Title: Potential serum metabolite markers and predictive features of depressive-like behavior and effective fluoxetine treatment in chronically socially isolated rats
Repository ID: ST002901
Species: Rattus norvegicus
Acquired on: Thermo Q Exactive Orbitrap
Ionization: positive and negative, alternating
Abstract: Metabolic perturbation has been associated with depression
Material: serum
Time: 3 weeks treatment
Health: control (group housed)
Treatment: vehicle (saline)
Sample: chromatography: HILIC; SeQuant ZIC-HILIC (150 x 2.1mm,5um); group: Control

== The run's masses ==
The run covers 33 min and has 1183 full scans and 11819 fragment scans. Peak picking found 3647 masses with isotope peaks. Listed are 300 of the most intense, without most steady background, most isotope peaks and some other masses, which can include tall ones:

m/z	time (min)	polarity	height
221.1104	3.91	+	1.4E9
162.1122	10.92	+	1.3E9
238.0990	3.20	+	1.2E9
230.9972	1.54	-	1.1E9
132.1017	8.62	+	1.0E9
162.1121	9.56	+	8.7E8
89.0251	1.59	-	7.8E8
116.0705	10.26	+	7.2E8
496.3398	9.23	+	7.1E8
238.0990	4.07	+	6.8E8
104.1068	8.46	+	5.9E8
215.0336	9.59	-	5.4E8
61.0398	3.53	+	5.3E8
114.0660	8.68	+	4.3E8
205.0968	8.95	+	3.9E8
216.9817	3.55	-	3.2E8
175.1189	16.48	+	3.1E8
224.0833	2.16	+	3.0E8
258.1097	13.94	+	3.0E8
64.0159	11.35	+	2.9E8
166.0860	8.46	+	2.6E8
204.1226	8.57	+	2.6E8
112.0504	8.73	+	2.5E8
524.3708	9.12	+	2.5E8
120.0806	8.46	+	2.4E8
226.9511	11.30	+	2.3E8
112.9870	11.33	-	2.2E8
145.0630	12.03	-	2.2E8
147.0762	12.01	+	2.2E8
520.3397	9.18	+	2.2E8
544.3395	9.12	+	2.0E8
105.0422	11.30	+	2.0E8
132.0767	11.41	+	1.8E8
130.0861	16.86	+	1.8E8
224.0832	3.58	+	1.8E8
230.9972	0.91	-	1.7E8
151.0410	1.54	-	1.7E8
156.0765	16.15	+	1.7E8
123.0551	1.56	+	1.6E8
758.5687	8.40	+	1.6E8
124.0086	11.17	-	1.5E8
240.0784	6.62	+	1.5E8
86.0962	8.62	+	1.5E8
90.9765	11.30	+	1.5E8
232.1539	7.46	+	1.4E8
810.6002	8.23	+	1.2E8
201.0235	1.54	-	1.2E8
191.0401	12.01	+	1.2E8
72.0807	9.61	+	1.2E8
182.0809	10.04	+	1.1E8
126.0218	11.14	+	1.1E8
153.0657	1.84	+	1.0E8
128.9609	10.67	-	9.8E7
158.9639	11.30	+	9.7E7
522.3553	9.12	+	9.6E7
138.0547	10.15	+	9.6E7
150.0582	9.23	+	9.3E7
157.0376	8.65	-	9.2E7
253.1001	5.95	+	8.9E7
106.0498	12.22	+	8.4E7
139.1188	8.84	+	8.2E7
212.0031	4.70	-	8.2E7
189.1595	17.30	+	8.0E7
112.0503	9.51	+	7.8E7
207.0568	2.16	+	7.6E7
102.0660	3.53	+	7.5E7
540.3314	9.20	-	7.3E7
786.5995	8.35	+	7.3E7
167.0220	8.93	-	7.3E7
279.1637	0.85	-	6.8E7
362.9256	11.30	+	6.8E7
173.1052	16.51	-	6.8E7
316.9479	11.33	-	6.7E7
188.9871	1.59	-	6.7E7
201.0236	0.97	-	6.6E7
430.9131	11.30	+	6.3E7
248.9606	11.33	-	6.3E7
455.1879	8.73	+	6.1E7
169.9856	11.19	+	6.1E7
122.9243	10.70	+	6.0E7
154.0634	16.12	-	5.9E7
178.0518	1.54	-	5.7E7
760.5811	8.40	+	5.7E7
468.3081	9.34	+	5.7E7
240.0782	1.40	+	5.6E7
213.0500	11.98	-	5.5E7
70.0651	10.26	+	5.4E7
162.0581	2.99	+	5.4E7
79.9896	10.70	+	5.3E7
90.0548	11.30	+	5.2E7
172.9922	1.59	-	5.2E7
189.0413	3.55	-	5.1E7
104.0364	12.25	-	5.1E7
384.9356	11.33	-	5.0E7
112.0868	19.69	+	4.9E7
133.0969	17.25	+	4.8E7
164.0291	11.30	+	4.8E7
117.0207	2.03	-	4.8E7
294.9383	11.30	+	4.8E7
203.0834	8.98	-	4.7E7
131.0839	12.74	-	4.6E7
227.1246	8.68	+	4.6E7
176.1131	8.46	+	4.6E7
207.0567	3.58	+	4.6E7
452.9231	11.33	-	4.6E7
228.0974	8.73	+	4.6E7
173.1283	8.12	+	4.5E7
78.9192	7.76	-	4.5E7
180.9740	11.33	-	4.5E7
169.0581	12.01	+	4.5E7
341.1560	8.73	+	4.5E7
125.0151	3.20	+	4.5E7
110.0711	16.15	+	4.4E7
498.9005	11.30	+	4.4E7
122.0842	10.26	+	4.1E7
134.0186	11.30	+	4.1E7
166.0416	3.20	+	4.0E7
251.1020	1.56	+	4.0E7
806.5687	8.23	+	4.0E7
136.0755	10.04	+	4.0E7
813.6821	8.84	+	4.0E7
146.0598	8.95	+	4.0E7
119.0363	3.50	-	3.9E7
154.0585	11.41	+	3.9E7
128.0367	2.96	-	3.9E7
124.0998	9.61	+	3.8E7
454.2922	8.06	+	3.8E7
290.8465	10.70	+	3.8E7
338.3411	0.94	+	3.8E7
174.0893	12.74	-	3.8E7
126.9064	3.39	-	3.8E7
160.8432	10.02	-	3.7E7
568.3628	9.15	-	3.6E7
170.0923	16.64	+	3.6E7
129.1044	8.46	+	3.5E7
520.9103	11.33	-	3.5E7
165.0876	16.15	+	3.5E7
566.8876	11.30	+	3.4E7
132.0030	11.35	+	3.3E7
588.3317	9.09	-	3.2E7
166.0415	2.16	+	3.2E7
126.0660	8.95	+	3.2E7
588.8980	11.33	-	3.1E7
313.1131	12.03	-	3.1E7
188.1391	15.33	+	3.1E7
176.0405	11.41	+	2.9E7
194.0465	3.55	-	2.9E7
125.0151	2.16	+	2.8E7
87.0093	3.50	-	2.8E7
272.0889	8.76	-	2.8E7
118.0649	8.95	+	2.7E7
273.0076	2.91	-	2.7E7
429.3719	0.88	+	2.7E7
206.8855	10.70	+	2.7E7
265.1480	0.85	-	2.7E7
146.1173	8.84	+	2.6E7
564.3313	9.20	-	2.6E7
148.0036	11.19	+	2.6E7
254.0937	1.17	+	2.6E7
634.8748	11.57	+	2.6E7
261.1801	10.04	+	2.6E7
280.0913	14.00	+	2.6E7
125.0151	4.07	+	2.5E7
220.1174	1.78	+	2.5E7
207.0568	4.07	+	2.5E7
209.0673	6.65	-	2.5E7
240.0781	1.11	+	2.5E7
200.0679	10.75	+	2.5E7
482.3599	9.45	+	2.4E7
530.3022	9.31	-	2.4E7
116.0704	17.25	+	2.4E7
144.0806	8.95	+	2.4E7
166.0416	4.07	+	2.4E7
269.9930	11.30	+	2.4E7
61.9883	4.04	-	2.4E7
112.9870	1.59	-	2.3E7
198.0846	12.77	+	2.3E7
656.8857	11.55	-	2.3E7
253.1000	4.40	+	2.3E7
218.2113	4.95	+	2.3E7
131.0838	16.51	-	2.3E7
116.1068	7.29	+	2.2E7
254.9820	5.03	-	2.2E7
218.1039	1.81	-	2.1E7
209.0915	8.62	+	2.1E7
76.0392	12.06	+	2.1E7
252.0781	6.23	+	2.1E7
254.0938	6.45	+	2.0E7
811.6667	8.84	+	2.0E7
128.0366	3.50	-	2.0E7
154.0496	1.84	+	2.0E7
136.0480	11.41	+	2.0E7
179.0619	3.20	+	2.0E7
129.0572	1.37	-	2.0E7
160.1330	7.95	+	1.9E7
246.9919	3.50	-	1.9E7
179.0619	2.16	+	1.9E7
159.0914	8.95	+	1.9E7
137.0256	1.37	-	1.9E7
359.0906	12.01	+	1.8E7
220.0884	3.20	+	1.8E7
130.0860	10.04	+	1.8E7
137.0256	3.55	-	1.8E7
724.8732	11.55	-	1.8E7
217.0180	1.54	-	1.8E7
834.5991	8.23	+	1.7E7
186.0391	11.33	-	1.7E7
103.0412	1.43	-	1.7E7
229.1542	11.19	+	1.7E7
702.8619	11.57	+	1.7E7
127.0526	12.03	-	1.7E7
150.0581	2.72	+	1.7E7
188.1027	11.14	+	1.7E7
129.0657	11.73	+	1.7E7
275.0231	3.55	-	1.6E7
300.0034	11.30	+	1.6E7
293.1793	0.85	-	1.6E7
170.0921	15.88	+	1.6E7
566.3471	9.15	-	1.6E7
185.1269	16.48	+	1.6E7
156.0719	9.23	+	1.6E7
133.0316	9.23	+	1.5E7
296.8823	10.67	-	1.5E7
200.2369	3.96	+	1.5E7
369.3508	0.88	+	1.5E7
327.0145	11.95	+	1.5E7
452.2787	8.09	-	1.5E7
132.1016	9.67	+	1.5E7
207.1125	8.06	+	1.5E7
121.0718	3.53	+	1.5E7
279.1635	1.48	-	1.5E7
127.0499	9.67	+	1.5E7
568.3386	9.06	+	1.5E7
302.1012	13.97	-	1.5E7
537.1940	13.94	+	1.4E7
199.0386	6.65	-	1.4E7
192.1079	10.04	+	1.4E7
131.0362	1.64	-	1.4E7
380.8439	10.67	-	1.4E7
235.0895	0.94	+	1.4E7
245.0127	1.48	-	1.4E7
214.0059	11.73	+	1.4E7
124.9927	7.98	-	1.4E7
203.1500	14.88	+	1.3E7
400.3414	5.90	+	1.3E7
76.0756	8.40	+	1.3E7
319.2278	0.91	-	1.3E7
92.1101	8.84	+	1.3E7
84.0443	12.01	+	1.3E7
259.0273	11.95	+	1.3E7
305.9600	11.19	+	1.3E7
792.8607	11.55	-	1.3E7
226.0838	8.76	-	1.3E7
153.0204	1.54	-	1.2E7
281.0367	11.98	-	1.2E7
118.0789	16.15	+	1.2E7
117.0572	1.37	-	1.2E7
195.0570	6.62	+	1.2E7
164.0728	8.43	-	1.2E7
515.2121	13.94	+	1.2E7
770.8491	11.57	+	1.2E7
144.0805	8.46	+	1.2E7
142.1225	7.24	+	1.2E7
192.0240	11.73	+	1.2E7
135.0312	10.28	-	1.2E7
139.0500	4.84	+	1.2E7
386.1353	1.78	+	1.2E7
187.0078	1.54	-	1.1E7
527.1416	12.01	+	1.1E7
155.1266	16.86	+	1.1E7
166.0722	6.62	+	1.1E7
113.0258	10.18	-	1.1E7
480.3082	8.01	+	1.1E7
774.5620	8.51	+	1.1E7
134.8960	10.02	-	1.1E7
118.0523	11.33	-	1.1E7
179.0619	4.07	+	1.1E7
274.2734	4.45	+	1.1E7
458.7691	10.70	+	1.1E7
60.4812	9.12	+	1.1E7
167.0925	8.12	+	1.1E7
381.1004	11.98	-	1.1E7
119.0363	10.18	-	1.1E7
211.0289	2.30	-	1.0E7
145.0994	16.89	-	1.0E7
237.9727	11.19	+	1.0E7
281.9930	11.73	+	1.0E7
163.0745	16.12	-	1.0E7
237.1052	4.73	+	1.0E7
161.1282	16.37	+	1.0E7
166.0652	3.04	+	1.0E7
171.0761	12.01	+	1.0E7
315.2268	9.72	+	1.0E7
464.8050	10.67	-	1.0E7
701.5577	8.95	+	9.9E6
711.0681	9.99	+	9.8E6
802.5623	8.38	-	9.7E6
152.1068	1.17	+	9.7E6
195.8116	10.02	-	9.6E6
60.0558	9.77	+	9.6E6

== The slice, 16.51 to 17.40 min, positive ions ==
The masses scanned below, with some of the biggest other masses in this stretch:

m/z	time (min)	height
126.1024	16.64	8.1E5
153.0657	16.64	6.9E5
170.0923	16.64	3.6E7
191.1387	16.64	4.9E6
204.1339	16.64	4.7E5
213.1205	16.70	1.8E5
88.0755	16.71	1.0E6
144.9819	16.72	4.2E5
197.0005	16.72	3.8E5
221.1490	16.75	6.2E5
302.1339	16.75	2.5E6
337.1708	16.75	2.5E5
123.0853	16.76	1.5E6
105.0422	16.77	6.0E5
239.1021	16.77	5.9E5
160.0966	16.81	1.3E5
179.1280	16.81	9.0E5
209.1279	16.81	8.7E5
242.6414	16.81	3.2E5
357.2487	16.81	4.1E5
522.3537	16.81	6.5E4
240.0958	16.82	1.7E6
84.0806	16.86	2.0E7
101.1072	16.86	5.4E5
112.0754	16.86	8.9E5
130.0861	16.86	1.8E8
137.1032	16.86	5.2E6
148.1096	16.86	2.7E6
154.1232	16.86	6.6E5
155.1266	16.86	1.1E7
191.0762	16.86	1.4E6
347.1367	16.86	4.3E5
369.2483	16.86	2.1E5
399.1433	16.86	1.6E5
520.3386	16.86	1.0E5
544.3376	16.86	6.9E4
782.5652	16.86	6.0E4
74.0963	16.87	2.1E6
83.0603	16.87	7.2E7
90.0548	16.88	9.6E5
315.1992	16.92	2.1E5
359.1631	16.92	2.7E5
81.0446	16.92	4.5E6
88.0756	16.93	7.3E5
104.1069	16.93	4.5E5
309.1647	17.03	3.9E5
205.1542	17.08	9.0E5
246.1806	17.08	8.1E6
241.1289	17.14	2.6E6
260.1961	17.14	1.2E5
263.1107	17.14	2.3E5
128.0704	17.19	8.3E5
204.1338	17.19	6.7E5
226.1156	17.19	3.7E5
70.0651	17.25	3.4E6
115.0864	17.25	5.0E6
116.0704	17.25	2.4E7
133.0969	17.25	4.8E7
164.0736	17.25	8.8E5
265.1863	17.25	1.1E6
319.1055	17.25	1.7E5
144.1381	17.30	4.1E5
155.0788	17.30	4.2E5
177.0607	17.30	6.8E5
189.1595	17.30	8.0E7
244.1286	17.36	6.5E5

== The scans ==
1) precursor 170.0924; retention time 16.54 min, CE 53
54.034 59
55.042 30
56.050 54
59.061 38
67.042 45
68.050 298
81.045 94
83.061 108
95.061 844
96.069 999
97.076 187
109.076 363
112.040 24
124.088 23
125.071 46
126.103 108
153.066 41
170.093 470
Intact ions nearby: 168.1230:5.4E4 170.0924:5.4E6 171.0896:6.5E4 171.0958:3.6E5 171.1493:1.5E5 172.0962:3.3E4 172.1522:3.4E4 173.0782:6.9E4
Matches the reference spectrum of 3-methylhistidine. Formula C7H11N3O2, ion [M+H]+, structure Cn1cncc1CC(N)C(=O)O. The spectrum does not separate it from 1-Methyl-L-histidine (Cn1cnc(CC(N)C(=O)O)c1). Class: Organic acids and derivatives / Carboxylic acids and derivatives.
Assigned peaks:
- 170.093 = C7H12N3O2+ (precursor)
- 153.066 = C7H9N2O2+ (loss of NH3)
- 126.103 = C6H12N3+ (loss of CO2)
- 125.071 = C6H9N2O+ (loss of CH3NO)
- 109.076 = C6H9N2+ (loss of CH3NO2)
- 97.076 = C5H9N2+ (loss of C2H3NO2)
- 95.061 = C5H7N2+ (loss of C2H5NO2)
- 83.061 = C4H7N2+ (loss of C3H5NO2)
- 81.045 = C4H5N2+ (loss of C3H7NO2)
- 68.050 = C4H6N+
- 56.050 = C3H6N+
- 54.034 = C3H4N+

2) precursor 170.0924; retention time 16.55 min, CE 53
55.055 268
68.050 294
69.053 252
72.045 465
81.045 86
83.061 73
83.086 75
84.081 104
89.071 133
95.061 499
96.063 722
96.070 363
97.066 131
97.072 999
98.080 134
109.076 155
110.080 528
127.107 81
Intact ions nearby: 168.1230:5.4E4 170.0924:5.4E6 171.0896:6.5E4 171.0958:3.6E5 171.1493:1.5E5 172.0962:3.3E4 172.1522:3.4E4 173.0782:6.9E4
Likely formula C7H11N3O2 ([M+H]+, ion C7H12N3O2+). Much of the strong signal is not assigned to this ion.

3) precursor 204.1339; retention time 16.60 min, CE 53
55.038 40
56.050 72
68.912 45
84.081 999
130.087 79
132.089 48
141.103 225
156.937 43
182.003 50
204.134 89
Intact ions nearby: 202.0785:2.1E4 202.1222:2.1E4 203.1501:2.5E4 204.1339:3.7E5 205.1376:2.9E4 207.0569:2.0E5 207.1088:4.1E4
Likely formula C8H17N3O3 ([M+H]+, ion C8H18N3O3+). Estimated probability 0.94. Likely class: Carboxylic acids and derivatives.
Assigned peaks:
- 204.134 = C8H18N3O3+ (precursor)
- 141.103 = C7H13N2O+ (loss of CH5NO2)
- 130.087 = C6H12NO2+ (loss of C2H6N2O)
- 84.081 = C5H10N+
- 56.050 = C3H6N+
Candidates for C8H17N3O3 [M+H]+, with the chance of each:
- GK dipeptide, NCCCCC(NC(=O)CN)C(=O)O: 30%
- lysylglycine, NCCCCC(N)C(=O)NCC(=O)O: 10%
- other: 60%

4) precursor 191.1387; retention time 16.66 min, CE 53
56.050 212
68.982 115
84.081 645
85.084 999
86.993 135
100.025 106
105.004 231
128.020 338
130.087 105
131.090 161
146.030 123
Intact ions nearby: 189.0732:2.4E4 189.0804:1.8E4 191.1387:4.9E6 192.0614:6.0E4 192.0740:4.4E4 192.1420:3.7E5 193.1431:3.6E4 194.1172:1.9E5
Ion formula probably C8H19N2O3+.

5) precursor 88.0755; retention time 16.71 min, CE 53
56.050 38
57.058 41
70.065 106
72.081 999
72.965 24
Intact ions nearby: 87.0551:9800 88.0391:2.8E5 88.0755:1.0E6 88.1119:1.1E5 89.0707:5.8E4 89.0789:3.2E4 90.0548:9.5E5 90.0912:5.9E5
Likely formula C4H9NO ([M+H]+, ion C4H10NO+).

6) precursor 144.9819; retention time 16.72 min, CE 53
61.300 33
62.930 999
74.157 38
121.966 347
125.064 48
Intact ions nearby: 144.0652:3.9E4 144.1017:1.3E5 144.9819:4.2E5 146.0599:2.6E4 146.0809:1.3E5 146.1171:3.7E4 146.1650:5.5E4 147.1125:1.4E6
Likely inorganic or metal-containing ion. This scan alone may not settle the call. Estimated probability 0.78.

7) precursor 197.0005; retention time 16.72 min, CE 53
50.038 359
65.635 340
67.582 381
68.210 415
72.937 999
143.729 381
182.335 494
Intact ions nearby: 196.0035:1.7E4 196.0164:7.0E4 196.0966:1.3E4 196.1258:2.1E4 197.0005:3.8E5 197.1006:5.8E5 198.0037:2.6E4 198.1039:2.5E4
Likely inorganic or metal-containing ion. This scan alone may not settle the call. Estimated probability 0.78. The spectrum may be mixed.

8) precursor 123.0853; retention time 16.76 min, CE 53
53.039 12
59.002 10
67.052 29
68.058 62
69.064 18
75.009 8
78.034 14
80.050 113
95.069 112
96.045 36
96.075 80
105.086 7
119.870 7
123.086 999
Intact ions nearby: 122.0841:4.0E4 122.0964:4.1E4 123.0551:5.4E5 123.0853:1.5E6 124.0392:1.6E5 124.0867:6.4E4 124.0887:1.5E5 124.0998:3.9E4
Losses from the precursor: HCN to 96.075.

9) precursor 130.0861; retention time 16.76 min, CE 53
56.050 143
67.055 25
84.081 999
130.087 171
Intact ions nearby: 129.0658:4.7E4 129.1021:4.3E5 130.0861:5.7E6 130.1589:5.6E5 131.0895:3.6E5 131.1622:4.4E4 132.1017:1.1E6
Likely formula C6H11NO2 ([M+H]+, ion C6H12NO2+). Estimated probability 0.97. Likely class: Carboxylic acids and derivatives.
Assigned peaks:
- 130.087 = C6H12NO2+ (precursor)
- 84.081 = C5H10N+ (loss of CH2O2)
- 56.050 = C3H6N+ (loss of C3H6O2)
Candidates for C6H11NO2 [M+H]+, with the chance of each:
- Pipecolic acid, O=C(O)C1CCCCN1: 14%
- cycloleucine, NC1(C(=O)O)CCCC1: 4%
- N-Methyl-L-proline, CN1CCCC1C(=O)O: 4%
- other: 78%

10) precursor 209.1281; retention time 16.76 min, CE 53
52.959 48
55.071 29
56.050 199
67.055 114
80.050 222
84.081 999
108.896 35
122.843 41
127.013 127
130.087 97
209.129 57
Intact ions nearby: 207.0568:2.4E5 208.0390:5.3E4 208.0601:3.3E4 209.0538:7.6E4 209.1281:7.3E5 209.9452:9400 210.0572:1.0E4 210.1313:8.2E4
Likely 2-amino-6-pyridin-1-ium-1-ylhexanoic acid, NC(CCCC[n+]1ccccc1)C(=O)O (C11H17N2O2, [M]+). Estimated probability 0.72. Likely class: Carboxylic acids and derivatives.
Assigned peaks:
- 209.129 = C11H17N2O2+ (precursor)
- 130.087 = C6H12NO2+ (*CCCCC(N)C(=O)O)
- 84.081 = C5H10N+
- 80.050 = C5H6N+
- 67.055 = C5H7+
- 56.050 = C3H6N+
Candidates for C11H17N2O2 [M]+, with the chance of each:
- 2-amino-6-pyridin-1-ium-1-ylhexanoic acid, NC(CCCC[n+]1ccccc1)C(=O)O: 72%
- other: 28%

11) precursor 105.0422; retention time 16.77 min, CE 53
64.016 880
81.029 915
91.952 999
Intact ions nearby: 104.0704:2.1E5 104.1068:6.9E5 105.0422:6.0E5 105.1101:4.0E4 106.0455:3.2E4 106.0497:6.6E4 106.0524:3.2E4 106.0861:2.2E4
Ion formula probably C4H6N2Na+.

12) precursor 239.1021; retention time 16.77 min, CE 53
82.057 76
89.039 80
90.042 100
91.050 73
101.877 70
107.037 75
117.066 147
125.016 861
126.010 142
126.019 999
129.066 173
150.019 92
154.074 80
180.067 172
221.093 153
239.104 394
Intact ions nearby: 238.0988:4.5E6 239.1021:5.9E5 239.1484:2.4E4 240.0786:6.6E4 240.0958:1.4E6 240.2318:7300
Composition C13H17ClNO+; not identified further. What was isolated is the M+1 isotope of that ion.

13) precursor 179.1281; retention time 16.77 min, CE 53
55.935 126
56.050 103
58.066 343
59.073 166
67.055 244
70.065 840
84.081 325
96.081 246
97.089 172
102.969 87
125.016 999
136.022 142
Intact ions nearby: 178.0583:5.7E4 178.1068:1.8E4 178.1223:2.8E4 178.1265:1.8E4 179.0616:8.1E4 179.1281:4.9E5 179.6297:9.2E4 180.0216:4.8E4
Ion formula probably C9H15N4+. The call may need more than this one scan. Estimated probability 0.63.
Assigned peaks:
- 96.081 = C6H10N+ (loss of C3H5N3)
- 84.081 = C5H10N+ (loss of C4H5N3)
- 70.065 = C4H8N+
- 67.055 = C5H7+
- 58.066 = C3H8N+
- 56.050 = C3H6N+

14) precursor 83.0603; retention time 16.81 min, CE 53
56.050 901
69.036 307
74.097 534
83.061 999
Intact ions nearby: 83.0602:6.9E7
Composition C4H7N2+; not identified further. Estimated probability 1.00. Likely class: Azoles. Possibly formed in the source.
Assigned peaks:
- 83.061 = C4H7N2+ (precursor)
- 56.050 = C3H6N+ (loss of HCN)

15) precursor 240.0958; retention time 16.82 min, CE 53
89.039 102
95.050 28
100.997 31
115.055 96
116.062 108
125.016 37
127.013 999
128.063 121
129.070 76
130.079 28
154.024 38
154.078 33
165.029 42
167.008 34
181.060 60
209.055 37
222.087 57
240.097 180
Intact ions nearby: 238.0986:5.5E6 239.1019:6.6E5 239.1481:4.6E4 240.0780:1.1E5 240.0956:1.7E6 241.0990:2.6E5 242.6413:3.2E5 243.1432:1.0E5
Composition C13H17ClNO+; not identified further. What was isolated is the M+2 isotope of that ion.

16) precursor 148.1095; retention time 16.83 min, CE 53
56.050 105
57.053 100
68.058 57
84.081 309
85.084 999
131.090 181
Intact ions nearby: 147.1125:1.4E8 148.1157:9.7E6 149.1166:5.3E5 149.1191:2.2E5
Unknown. The spectrum may be mixed.

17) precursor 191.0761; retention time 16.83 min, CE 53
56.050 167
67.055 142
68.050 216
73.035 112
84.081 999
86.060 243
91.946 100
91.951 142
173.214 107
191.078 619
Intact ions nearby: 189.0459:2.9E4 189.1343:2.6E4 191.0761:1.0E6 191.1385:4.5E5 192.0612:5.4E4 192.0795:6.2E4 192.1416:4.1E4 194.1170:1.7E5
No confident match or formula.

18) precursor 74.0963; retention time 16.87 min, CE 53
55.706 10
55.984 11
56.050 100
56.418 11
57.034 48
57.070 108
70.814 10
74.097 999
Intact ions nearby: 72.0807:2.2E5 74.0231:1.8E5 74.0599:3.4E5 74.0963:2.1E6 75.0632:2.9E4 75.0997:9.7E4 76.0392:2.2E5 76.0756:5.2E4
Composition C4H12N+; not identified further.

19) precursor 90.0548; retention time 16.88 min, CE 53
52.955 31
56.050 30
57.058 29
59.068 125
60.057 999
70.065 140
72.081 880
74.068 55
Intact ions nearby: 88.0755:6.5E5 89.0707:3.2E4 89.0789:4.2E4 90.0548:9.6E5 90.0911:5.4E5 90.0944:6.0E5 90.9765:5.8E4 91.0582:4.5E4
Composition C3H8NO2+; not identified further. The spectrum may be mixed.

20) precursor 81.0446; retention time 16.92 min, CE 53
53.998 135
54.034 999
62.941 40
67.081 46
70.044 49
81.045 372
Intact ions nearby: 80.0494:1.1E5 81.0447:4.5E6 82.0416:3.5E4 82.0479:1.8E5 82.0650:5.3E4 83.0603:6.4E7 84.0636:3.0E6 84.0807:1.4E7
Likely formula C4H4N2 ([M+H]+, ion C4H5N2+). Estimated probability 0.87.
Assigned peaks:
- 81.045 = C4H5N2+ (precursor)
- 54.034 = C3H4N+ (loss of HCN)
Candidates for C4H4N2 [M+H]+, with the chance of each:
- Pyrimidine, c1cncnc1: 29%
- Pyridazine, c1ccnnc1: 7%
- Pyrazine, c1cnccn1: 7%
- other: 57%

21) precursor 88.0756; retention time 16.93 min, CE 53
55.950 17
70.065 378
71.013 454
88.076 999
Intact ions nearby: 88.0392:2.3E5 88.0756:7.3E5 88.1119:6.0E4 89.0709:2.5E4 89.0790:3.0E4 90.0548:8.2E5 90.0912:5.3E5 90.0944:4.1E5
Composition C4H10NO+; not identified further. Possibly formed in the source.

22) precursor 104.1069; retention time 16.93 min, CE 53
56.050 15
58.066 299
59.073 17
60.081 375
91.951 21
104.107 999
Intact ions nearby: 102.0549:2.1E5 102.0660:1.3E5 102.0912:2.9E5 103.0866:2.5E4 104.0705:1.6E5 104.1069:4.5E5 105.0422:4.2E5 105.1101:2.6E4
[M]+ of C5H14NO; best candidate, uncertain: Choline, C[N+](C)(C)CCO. Estimated probability 0.67. Likely class: Organonitrogen compounds.
Assigned peaks:
- 104.107 = C5H14NO+ (precursor)
- 60.081 = C3H10N+ (loss of C2H4O)
- 58.066 = C3H8N+ (loss of C2H6O)
Candidates for C5H14NO [M]+, with the chance of each:
- Choline, C[N+](C)(C)CCO: 67%
- other: 33%

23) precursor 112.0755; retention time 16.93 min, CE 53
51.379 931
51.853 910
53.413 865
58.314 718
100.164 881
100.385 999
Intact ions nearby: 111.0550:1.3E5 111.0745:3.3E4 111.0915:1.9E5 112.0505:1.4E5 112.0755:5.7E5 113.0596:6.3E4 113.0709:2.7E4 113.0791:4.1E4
Composition C6H10NO+; not identified further. This scan alone may not settle the call. Much of the strong signal is not assigned to this ion.

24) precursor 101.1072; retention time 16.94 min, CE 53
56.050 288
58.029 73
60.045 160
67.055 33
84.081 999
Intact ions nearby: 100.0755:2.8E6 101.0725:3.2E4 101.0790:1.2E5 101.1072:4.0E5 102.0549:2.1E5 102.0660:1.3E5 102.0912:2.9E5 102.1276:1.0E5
Likely formula C5H12N2 ([M+H]+, ion C5H13N2+). Estimated probability 0.96.
Assigned peaks:
- 84.081 = C5H10N+ (loss of NH3)
- 56.050 = C3H6N+ (loss of C2H7N)
Candidates for C5H12N2 [M+H]+, with the chance of each:
- piperidin-4-amine, NC1CCNCC1: 8%
- NCC1CCCN1: 6%
- other: 86%

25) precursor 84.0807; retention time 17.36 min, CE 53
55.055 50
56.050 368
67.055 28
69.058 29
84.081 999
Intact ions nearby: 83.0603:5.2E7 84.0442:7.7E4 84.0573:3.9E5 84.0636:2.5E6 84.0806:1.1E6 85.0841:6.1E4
This mass peaks at the same time as that of scan 9, whose fragments include this mass, so it may be a piece broken off in the ion source. Without that clue: Composition C5H10N+; not identified further. Estimated probability 1.00.
Assigned peaks:
- 84.081 = C5H10N+ (precursor)
- 67.055 = C5H7+ (loss of NH3)
- 56.050 = C3H6N+ (loss of C2H4)
- 55.055 = C4H7+ (loss of CH3N)
Candidates, with the chance of each:
- Prolinol, OCC1CCCN1 as [M+H-H2O]+: 14%
- piperidin-3-ol, OC1CCCNC1 as [M+H-H2O]+: 10%
- Tetrahydropyridine, C1=CNCCC1 as [M+H]+: 5%
- other: 71%

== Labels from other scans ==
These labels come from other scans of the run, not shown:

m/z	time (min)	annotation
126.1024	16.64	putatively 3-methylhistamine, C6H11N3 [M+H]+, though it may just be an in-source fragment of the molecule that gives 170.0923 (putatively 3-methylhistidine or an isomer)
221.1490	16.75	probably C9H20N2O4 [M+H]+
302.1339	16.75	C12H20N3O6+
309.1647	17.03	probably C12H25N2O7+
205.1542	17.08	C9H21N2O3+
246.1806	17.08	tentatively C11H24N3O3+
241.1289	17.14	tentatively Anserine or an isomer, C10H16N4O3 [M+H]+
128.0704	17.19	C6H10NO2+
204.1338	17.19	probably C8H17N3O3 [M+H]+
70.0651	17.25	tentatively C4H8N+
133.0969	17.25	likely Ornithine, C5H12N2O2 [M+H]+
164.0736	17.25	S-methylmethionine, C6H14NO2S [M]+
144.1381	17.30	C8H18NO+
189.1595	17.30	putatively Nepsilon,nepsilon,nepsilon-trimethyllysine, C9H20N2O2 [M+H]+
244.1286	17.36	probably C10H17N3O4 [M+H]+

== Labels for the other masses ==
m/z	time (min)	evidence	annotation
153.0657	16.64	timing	probably [M+H-NH3]+ of the molecule that gives 170.0923 (putatively 3-methylhistidine or an isomer)
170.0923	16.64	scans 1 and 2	putatively 3-methylhistidine or an isomer, C7H11N3O2 [M+H]+
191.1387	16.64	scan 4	tentatively C8H19N2O3+
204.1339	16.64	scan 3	probably C8H17N3O3 [M+H]+
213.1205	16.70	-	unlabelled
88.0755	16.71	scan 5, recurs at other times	probably C4H9NO [M+H]+ (perhaps background, or a peak's tail)
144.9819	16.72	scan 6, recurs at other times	probably an inorganic or metal-containing ion (perhaps background, or a peak's tail)
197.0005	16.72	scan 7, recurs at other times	probably an inorganic or metal-containing ion (perhaps background, or a peak's tail)
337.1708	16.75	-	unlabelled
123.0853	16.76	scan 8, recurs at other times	unlabelled (perhaps background, or a peak's tail)
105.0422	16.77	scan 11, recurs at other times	tentatively C4H6N2Na+ (perhaps background, or a peak's tail)
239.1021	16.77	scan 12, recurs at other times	perhaps an isotope peak of C13H17ClNO+ (perhaps background, or a peak's tail)
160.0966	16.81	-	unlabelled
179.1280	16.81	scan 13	tentatively C9H15N4+
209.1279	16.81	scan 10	likely 2-amino-6-pyridin-1-ium-1-ylhexanoic acid, C11H17N2O2 [M]+
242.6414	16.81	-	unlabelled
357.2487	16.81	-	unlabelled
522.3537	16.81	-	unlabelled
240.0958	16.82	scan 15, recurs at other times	perhaps an isotope peak of C13H17ClNO+ (perhaps background, or a peak's tail)
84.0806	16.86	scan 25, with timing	C5H10N+, probably an in-source fragment of the molecule that gives 130.0861 (C6H11NO2)
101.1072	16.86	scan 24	probably C5H12N2 [M+H]+
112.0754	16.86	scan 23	probably C6H10NO+ (the spectrum may be mixed)
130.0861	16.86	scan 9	probably C6H11NO2 [M+H]+
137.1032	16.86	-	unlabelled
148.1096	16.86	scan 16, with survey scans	probably an isotope peak of 147.1125
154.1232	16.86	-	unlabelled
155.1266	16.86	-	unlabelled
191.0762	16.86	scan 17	unlabelled
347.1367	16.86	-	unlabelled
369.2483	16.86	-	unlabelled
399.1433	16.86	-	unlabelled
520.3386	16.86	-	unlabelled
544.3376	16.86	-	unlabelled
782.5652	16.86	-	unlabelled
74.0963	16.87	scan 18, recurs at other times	probably C4H12N+ (perhaps background, or a peak's tail)
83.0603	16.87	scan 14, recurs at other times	C4H7N2+ (perhaps background, or a peak's tail)
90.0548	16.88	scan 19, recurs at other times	probably C3H8NO2+ (the spectrum may be mixed) (perhaps background, or a peak's tail)
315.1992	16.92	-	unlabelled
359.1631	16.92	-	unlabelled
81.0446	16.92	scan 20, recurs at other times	probably C4H4N2 [M+H]+ (perhaps background, or a peak's tail)
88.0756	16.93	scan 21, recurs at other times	probably C4H10NO+ (perhaps background, or a peak's tail)
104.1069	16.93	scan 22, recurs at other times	tentatively Choline, C5H14NO [M]+ (perhaps background, or a peak's tail)
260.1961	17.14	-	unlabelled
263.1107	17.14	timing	probably [M+Na]+ of the molecule that gives 241.1289 (tentatively Anserine or an isomer)
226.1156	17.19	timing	probably [M+Na]+ of the molecule that gives 204.1338 (C8H17N3O3)
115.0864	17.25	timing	probably [M+H-H2O]+ of the molecule that gives 133.0969 (likely Ornithine)
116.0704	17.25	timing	probably [M+H-NH3]+ of the molecule that gives 133.0969 (likely Ornithine)
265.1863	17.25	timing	probably [2M+H]+ of the molecule that gives 133.0969 (likely Ornithine)
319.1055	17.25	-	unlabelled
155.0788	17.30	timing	probably [M+Na]+ of the molecule that gives 133.0969 (likely Ornithine)
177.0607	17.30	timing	probably [M+2Na-H]+ of the molecule that gives 133.0969 (likely Ornithine)

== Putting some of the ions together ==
- At 16.64 min, 2 masses probably come from one molecule, putatively 3-methylhistidine or an isomer (C7H11N3O2): 170.0923 [M+H]+ and 153.0657 [M+H-NH3]+.
- At 16.86 min, 2 masses probably come from one molecule, C6H11NO2: 130.0861 [M+H]+ and 84.0806 fragment.
- At 17.14 min, 2 masses probably come from one molecule, tentatively Anserine or an isomer (C10H16N4O3): 241.1289 [M+H]+ and 263.1107 [M+Na]+.
- At 17.19 min, 2 masses probably come from one molecule, C8H17N3O3: 204.1338 [M+H]+ and 226.1156 [M+Na]+.
- At 17.25 min, 6 masses probably come from one molecule, likely Ornithine (C5H12N2O2): 133.0969 [M+H]+, 155.0788 [M+Na]+, 115.0864 [M+H-H2O]+, 177.0607 [M+2Na-H]+, 265.1863 [2M+H]+ and 116.0704 [M+H-NH3]+.